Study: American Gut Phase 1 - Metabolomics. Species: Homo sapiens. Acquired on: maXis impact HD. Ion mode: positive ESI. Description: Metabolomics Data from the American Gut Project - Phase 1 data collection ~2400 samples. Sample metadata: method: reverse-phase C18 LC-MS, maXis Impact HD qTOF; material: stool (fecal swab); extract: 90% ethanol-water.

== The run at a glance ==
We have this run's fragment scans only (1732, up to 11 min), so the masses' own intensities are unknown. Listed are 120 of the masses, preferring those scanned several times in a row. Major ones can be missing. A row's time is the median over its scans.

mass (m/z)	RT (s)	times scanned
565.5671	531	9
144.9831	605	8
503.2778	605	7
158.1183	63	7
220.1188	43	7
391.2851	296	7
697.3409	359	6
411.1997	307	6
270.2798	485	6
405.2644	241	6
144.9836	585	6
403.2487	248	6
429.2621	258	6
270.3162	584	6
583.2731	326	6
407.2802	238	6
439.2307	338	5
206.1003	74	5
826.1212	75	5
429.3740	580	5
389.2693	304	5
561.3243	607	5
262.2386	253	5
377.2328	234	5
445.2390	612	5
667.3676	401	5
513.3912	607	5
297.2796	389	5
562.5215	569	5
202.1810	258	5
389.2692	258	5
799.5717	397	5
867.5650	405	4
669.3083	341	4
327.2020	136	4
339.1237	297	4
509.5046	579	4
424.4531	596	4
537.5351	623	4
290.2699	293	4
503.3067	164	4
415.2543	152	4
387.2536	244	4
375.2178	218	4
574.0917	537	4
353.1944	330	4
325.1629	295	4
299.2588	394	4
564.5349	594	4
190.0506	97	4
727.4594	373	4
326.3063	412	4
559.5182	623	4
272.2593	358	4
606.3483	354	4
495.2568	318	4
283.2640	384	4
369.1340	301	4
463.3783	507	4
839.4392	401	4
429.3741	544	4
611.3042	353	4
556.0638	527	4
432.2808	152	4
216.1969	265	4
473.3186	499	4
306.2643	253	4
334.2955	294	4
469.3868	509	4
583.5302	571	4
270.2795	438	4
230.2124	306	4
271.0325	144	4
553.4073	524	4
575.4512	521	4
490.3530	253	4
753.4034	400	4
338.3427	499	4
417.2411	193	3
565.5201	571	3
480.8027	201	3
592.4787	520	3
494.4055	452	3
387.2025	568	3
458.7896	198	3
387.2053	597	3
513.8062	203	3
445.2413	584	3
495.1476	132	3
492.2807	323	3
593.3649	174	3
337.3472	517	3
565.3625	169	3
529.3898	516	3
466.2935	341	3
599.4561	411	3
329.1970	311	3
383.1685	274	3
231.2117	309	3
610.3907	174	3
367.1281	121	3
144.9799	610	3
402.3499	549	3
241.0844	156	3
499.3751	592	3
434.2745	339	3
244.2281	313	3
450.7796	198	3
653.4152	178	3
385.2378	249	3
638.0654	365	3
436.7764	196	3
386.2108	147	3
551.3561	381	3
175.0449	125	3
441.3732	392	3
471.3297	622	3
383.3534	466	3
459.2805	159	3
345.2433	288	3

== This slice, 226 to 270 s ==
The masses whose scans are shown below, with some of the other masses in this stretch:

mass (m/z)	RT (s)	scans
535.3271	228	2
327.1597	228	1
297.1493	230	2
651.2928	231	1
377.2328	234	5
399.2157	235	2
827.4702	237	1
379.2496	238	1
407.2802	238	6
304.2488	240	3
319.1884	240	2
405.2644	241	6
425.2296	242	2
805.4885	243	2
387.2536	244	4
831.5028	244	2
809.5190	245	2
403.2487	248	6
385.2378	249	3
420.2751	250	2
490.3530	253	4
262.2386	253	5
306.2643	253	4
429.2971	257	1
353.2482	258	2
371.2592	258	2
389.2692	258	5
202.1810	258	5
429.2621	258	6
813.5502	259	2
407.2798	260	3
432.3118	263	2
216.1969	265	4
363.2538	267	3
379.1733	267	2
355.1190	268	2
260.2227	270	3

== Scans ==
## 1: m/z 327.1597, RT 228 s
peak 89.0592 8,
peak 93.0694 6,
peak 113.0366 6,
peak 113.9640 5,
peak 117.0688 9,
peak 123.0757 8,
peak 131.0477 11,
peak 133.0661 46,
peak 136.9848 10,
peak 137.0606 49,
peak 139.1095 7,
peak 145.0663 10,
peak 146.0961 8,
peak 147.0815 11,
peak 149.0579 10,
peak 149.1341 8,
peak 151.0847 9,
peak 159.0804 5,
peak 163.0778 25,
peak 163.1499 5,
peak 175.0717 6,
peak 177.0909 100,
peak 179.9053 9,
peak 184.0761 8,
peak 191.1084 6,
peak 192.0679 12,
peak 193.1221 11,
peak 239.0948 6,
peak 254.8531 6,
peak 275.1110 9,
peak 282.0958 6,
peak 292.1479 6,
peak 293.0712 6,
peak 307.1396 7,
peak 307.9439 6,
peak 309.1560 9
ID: Likely formula C20H22O4 ([M+H]+, ion C20H23O4+).
Fragment ions: 193.1221 C12H17O2+ | 191.1084 C12H15O2+ | 177.0909 C11H13O2+ | 159.0804 C11H11O+ | 147.0815 C10H11O+ | 145.0663 C10H9O+ | 137.0606 C8H9O2+ | 133.0661 C9H9O+ | 93.0694 C7H9+

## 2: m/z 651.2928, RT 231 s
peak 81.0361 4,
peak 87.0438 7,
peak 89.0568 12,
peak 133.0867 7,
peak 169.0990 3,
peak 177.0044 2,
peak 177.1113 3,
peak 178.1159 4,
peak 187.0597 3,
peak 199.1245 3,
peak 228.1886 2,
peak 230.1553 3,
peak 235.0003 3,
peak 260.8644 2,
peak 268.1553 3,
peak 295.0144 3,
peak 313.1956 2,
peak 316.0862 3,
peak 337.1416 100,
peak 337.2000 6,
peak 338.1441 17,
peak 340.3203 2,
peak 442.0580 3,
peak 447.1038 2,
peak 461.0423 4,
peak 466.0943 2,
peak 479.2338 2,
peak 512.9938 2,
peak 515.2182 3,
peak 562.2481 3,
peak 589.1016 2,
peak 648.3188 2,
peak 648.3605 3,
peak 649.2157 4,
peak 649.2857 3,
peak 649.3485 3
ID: Ion formula probably C38H44NaO8+.
Fragment ions: 337.2000 C17H30NaO5+ | 337.1416 C19H22NaO4+ | 87.0438 C4H7O2+

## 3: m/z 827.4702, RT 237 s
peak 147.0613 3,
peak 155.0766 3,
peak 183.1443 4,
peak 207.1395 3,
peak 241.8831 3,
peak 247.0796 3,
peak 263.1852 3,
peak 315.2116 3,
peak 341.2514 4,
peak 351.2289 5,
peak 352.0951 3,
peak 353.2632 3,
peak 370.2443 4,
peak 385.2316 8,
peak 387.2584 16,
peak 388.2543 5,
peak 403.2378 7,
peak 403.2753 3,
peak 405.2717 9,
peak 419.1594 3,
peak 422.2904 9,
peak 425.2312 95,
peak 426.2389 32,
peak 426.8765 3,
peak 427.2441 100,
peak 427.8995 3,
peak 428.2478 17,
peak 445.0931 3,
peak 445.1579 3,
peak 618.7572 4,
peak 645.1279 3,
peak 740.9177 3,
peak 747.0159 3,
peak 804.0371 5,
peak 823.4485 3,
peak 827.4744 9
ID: Likely formula C24H34O5 ([2M+Na]+, ion C48H68NaO10+). This ion alone may not settle the call.
Fragment ions: 827.4744 C48H68NaO10+ precursor | 427.2441 C33H31+ | 426.2389 C24H35NaO5+• | 425.2312 C24H34NaO5+ | 351.2289 C22H32NaO2+

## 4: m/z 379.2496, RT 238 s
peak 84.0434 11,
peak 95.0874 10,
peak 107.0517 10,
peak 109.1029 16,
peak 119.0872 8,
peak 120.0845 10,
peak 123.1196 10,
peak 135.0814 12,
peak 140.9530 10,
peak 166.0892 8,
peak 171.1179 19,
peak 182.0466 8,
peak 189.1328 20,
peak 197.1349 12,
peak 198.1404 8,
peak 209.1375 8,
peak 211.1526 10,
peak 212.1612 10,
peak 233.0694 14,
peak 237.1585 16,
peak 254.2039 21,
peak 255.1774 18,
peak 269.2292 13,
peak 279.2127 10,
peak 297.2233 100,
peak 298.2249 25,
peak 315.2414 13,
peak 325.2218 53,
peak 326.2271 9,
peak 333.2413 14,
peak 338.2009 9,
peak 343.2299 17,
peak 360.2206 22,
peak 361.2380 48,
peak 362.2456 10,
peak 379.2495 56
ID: Likely formula C22H34O5 ([M+H]+, ion C22H35O5+).

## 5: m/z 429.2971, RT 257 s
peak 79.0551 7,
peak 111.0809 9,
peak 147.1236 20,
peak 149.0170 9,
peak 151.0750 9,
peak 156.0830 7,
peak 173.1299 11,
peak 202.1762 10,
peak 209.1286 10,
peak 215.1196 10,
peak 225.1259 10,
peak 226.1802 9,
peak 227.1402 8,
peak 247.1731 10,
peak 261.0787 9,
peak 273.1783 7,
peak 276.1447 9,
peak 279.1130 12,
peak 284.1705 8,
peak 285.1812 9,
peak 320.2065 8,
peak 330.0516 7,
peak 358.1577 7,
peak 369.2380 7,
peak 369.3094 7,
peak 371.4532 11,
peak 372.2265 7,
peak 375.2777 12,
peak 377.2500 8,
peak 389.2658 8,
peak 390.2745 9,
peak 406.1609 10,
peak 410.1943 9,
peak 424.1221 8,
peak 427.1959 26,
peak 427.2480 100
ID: Small ions: 111.0809 C7H11O+, 79.0551 C6H7+.

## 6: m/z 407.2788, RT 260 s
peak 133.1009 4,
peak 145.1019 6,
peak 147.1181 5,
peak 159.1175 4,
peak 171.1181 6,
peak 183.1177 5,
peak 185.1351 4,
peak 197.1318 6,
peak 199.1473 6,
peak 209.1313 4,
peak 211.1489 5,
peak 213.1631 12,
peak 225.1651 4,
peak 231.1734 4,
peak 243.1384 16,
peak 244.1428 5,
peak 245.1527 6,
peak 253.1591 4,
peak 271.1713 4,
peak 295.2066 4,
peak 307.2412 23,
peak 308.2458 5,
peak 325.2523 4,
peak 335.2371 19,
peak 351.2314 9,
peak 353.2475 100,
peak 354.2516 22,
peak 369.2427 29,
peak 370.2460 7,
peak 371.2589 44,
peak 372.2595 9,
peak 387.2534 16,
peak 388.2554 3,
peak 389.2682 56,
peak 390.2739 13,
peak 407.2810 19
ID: C24H38O5, [M+H]+: 3-alpha-7-beta-12-keto or an isomer (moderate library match). CC(CCC(=O)O)C1CCC2C3C(O)CC4CC(O)CCC4(C)C3CC(=O)C12C Could also be 7-Ketodeoxycholic acid (CC(CCC(=O)O)C1CCC2C3C(=O)CC4CC(O)CCC4(C)C3CC(O)C12C).
Fragment ions: 407.2810 C24H39O5+ precursor | 389.2682 C24H37O4+ | 371.2589 C24H35O3+ | 353.2475 C24H33O2+ | 335.2371 C24H31O+ | 325.2523 C23H33O+ | 295.2066 C21H27O+ | 211.1489 C16H19+ | 183.1177 C14H15+ | 171.1181 C13H15+ | 159.1175 C12H15+ | 147.1181 C11H15+ | 145.1019 C11H13+ | 133.1009 C10H13+

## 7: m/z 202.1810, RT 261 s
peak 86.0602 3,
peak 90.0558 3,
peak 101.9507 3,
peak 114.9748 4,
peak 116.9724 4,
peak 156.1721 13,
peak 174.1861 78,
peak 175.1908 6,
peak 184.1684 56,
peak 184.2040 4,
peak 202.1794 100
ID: Neutral losses: CO to 174.1861. Small ions: 174.1861 C10H24NO+.

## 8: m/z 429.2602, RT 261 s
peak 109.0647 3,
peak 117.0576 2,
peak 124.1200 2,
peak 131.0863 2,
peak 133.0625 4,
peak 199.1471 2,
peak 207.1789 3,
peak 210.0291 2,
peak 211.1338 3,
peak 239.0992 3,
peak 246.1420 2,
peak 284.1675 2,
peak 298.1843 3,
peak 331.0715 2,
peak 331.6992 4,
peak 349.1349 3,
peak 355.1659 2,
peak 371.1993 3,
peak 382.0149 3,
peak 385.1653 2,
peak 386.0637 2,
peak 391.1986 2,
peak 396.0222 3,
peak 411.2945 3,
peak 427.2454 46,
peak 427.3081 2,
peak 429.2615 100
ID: Appears at about the same time as scan 6, and together they fit one molecule, C24H38O5, as [M+H]+ there and [M+Na]+ here. That would make the ion C24H38NaO5+.

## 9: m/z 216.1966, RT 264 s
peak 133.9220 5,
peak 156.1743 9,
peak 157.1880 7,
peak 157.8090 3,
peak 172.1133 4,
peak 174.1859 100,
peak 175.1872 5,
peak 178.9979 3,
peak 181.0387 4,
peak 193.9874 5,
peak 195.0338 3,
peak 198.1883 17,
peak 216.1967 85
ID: Likely formula C12H25NO2 ([M+H]+, ion C12H26NO2+). A better scan would help confirm this.
Possible structures for C12H25NO2 [M+H]+ (probability): CC(=O)NCCCCCCCCCCO (in silico), p=0.13 | CCCCCCCCN(CCO)C(C)=O (in silico), p=0.05 | none of these, p=0.82
Fragment ions: 216.1967 C12H26NO2+ precursor | 174.1859 C10H24NO+

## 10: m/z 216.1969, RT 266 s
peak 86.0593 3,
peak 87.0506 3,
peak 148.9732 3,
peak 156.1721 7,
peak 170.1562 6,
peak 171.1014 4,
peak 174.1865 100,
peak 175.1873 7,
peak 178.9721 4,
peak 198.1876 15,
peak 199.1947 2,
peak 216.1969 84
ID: Likely formula C12H25NO2 ([M+H]+, ion C12H26NO2+). A better scan would help confirm this.
Possible structures for C12H25NO2 [M+H]+ (probability): CC(=O)NCCCCCCCCCCO (in silico), p=0.08 | CCCCCCCCN(CCO)C(C)=O (in silico), p=0.05 | none of these, p=0.87
Fragment ions: 216.1969 C12H26NO2+ precursor | 174.1865 C10H24NO+

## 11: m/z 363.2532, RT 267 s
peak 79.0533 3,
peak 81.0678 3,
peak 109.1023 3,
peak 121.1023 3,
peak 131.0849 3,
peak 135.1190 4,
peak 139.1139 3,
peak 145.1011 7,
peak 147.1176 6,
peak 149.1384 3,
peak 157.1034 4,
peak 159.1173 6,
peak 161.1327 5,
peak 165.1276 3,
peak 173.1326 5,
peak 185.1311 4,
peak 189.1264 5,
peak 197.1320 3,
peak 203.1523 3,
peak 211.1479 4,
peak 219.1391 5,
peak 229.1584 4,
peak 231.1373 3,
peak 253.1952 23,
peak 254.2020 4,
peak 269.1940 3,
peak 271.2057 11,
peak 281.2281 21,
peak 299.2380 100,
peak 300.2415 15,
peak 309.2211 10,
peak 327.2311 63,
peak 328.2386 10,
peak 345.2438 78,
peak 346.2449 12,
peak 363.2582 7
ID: The ion is C22H35O4+.
Fragment ions: 363.2582 C22H35O4+ precursor | 345.2438 C22H33O3+ | 309.2211 C22H29O+ | 299.2380 C21H31O+ | 281.2281 C21H29+ | 271.2057 C19H27O+ | 253.1952 C19H25+ | 219.1391 C14H19O2+ | 173.1326 C13H17+ | 161.1327 C12H17+ | 159.1173 C12H15+ | 147.1176 C11H15+ | 145.1011 C11H13+

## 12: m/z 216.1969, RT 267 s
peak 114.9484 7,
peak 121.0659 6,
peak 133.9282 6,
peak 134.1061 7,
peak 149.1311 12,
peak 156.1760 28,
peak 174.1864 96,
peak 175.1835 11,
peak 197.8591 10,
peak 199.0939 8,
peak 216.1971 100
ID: Likely formula C12H25NO2 ([M+H]+, ion C12H26NO2+). A better scan would help confirm this.
Possible structures for C12H25NO2 [M+H]+ (probability): CC(=O)NCCCCCCCCCCO (in silico), p=0.13 | CCCCCCCCN(CCO)C(C)=O (in silico), p=0.04 | none of these, p=0.83
Fragment ions: 216.1971 C12H26NO2+ precursor | 174.1864 C10H24NO+ | 156.1760 C10H22N+

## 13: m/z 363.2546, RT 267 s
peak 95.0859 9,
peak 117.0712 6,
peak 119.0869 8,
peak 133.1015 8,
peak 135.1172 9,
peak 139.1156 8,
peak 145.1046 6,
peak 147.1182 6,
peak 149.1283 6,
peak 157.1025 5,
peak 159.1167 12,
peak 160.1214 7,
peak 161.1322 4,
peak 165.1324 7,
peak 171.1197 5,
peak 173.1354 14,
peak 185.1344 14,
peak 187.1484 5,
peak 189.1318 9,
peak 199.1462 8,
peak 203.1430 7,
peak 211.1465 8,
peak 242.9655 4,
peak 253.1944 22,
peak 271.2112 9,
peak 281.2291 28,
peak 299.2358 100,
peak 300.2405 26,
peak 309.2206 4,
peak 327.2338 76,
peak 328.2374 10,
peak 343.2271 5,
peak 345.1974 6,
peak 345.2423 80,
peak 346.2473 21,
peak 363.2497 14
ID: The ion is C22H35O4+. A better scan would help confirm this.

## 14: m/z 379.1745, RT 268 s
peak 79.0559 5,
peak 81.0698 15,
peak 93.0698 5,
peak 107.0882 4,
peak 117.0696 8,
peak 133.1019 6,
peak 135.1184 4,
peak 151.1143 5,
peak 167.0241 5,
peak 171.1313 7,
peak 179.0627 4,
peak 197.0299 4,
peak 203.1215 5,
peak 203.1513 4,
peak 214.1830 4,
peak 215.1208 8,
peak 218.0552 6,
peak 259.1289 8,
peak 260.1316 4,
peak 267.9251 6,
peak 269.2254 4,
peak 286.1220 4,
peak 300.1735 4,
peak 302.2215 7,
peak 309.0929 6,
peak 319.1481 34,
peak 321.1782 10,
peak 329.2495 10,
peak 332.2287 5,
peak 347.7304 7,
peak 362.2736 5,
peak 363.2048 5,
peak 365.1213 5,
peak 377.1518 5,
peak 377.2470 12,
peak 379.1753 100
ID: The ion is C18H28NaO7+. A better scan would help confirm this.

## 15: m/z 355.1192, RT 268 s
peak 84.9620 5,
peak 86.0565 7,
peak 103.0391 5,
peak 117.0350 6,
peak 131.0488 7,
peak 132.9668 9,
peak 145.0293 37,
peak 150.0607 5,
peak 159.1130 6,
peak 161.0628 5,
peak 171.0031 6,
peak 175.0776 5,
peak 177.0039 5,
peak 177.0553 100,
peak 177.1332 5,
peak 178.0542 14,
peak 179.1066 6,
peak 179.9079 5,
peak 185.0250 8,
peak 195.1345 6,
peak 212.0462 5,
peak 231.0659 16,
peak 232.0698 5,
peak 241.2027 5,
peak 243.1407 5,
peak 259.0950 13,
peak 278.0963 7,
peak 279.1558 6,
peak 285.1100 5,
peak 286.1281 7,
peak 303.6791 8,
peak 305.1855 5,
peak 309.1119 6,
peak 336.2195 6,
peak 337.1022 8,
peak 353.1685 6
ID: Likely formula C20H18O6 ([M+H]+, ion C20H19O6+). Class: Cinnamic acids and derivatives.
Fragment ions: 309.1119 C19H17O4+ | 231.0659 C13H11O4+ | 177.0553 C10H9O3+ | 145.0293 C9H5O2+ | 131.0488 C9H7O+ | 103.0391 C4H7O3+

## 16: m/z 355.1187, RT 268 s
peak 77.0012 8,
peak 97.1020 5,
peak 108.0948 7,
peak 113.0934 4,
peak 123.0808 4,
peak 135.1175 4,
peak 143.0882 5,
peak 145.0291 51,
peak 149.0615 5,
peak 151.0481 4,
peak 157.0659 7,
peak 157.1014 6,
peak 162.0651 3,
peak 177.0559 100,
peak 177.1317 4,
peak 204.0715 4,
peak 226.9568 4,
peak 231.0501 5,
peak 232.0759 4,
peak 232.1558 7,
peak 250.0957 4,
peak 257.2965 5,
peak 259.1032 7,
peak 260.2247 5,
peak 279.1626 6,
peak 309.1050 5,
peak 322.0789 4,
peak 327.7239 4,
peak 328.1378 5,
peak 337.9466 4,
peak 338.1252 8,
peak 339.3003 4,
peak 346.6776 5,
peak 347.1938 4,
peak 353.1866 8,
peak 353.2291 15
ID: Likely formula C20H18O6 ([M+H]+, ion C20H19O6+). Class: Cinnamic acids and derivatives.
Fragment ions: 177.0559 C10H9O3+ | 157.1014 C12H13+ | 157.0659 C11H9O+ | 145.0291 C9H5O2+

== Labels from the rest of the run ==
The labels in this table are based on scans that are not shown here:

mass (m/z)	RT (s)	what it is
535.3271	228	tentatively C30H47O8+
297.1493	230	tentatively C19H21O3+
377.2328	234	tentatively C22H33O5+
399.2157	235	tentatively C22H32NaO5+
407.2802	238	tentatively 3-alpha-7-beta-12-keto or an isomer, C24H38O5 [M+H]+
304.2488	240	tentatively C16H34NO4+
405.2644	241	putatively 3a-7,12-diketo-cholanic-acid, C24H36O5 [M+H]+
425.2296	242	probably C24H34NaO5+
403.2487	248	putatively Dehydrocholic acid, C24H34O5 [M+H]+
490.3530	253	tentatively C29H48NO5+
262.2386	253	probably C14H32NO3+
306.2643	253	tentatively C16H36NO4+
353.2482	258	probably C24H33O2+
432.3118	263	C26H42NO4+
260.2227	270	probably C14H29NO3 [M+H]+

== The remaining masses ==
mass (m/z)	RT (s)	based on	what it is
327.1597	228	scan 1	probably C20H22O4 [M+H]+
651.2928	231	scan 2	tentatively C38H44NaO8+
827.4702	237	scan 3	probably C24H34O5 [2M+Na]+
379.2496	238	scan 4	probably C22H34O5 [M+H]+
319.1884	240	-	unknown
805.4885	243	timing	probably [2M+H]+ of the molecule that gives 403.2487 (putatively Dehydrocholic acid)
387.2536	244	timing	probably [M+H-H2O]+ of the molecule that gives 405.2644 (putatively 3a-7,12-diketo-cholanic-acid)
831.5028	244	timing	probably [2M+Na]+ of the molecule that gives 405.2644 (putatively 3a-7,12-diketo-cholanic-acid)
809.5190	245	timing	probably [2M+H]+ of the molecule that gives 405.2644 (putatively 3a-7,12-diketo-cholanic-acid)
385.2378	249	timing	probably [M+H-H2O]+ of the molecule that gives 403.2487 (putatively Dehydrocholic acid)
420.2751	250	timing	probably [M+NH4]+ of the molecule that gives 403.2487 (putatively Dehydrocholic acid)
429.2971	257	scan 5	unknown
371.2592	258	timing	probably [M+H-2H2O]+ of the molecule that gives 407.2798 (tentatively 3-alpha-7-beta-12-keto or an isomer)
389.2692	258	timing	probably [M+H-H2O]+ of the molecule that gives 407.2798 (tentatively 3-alpha-7-beta-12-keto or an isomer)
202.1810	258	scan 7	unknown
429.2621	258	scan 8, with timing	probably [M+Na]+ of the molecule that gives 407.2798 (tentatively 3-alpha-7-beta-12-keto or an isomer)
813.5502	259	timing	probably [2M+H]+ of the molecule that gives 407.2798 (tentatively 3-alpha-7-beta-12-keto or an isomer)
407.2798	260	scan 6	tentatively 3-alpha-7-beta-12-keto or an isomer, C24H38O5 [M+H]+
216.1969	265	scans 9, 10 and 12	probably C12H25NO2 [M+H]+
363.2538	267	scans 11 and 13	C22H35O4+
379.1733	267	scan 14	probably C18H28NaO7+
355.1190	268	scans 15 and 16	probably C20H18O6 [M+H]+

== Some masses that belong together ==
- At 241 s, 4 masses probably come from one molecule, putatively 3a-7,12-diketo-cholanic-acid (C24H36O5): 405.2644 [M+H]+, 387.2536 [M+H-H2O]+, 809.5190 [2M+H]+ and 831.5028 [2M+Na]+.
- At 248 s, 4 masses probably come from one molecule, putatively Dehydrocholic acid (C24H34O5): 403.2487 [M+H]+, 420.2751 [M+NH4]+, 385.2378 [M+H-H2O]+ and 805.4885 [2M+H]+.
- At 260 s, 5 masses probably come from one molecule, tentatively 3-alpha-7-beta-12-keto or an isomer (C24H38O5): 407.2798 [M+H]+, 429.2621 [M+Na]+, 389.2692 [M+H-H2O]+, 371.2592 [M+H-2H2O]+ and 813.5502 [2M+H]+.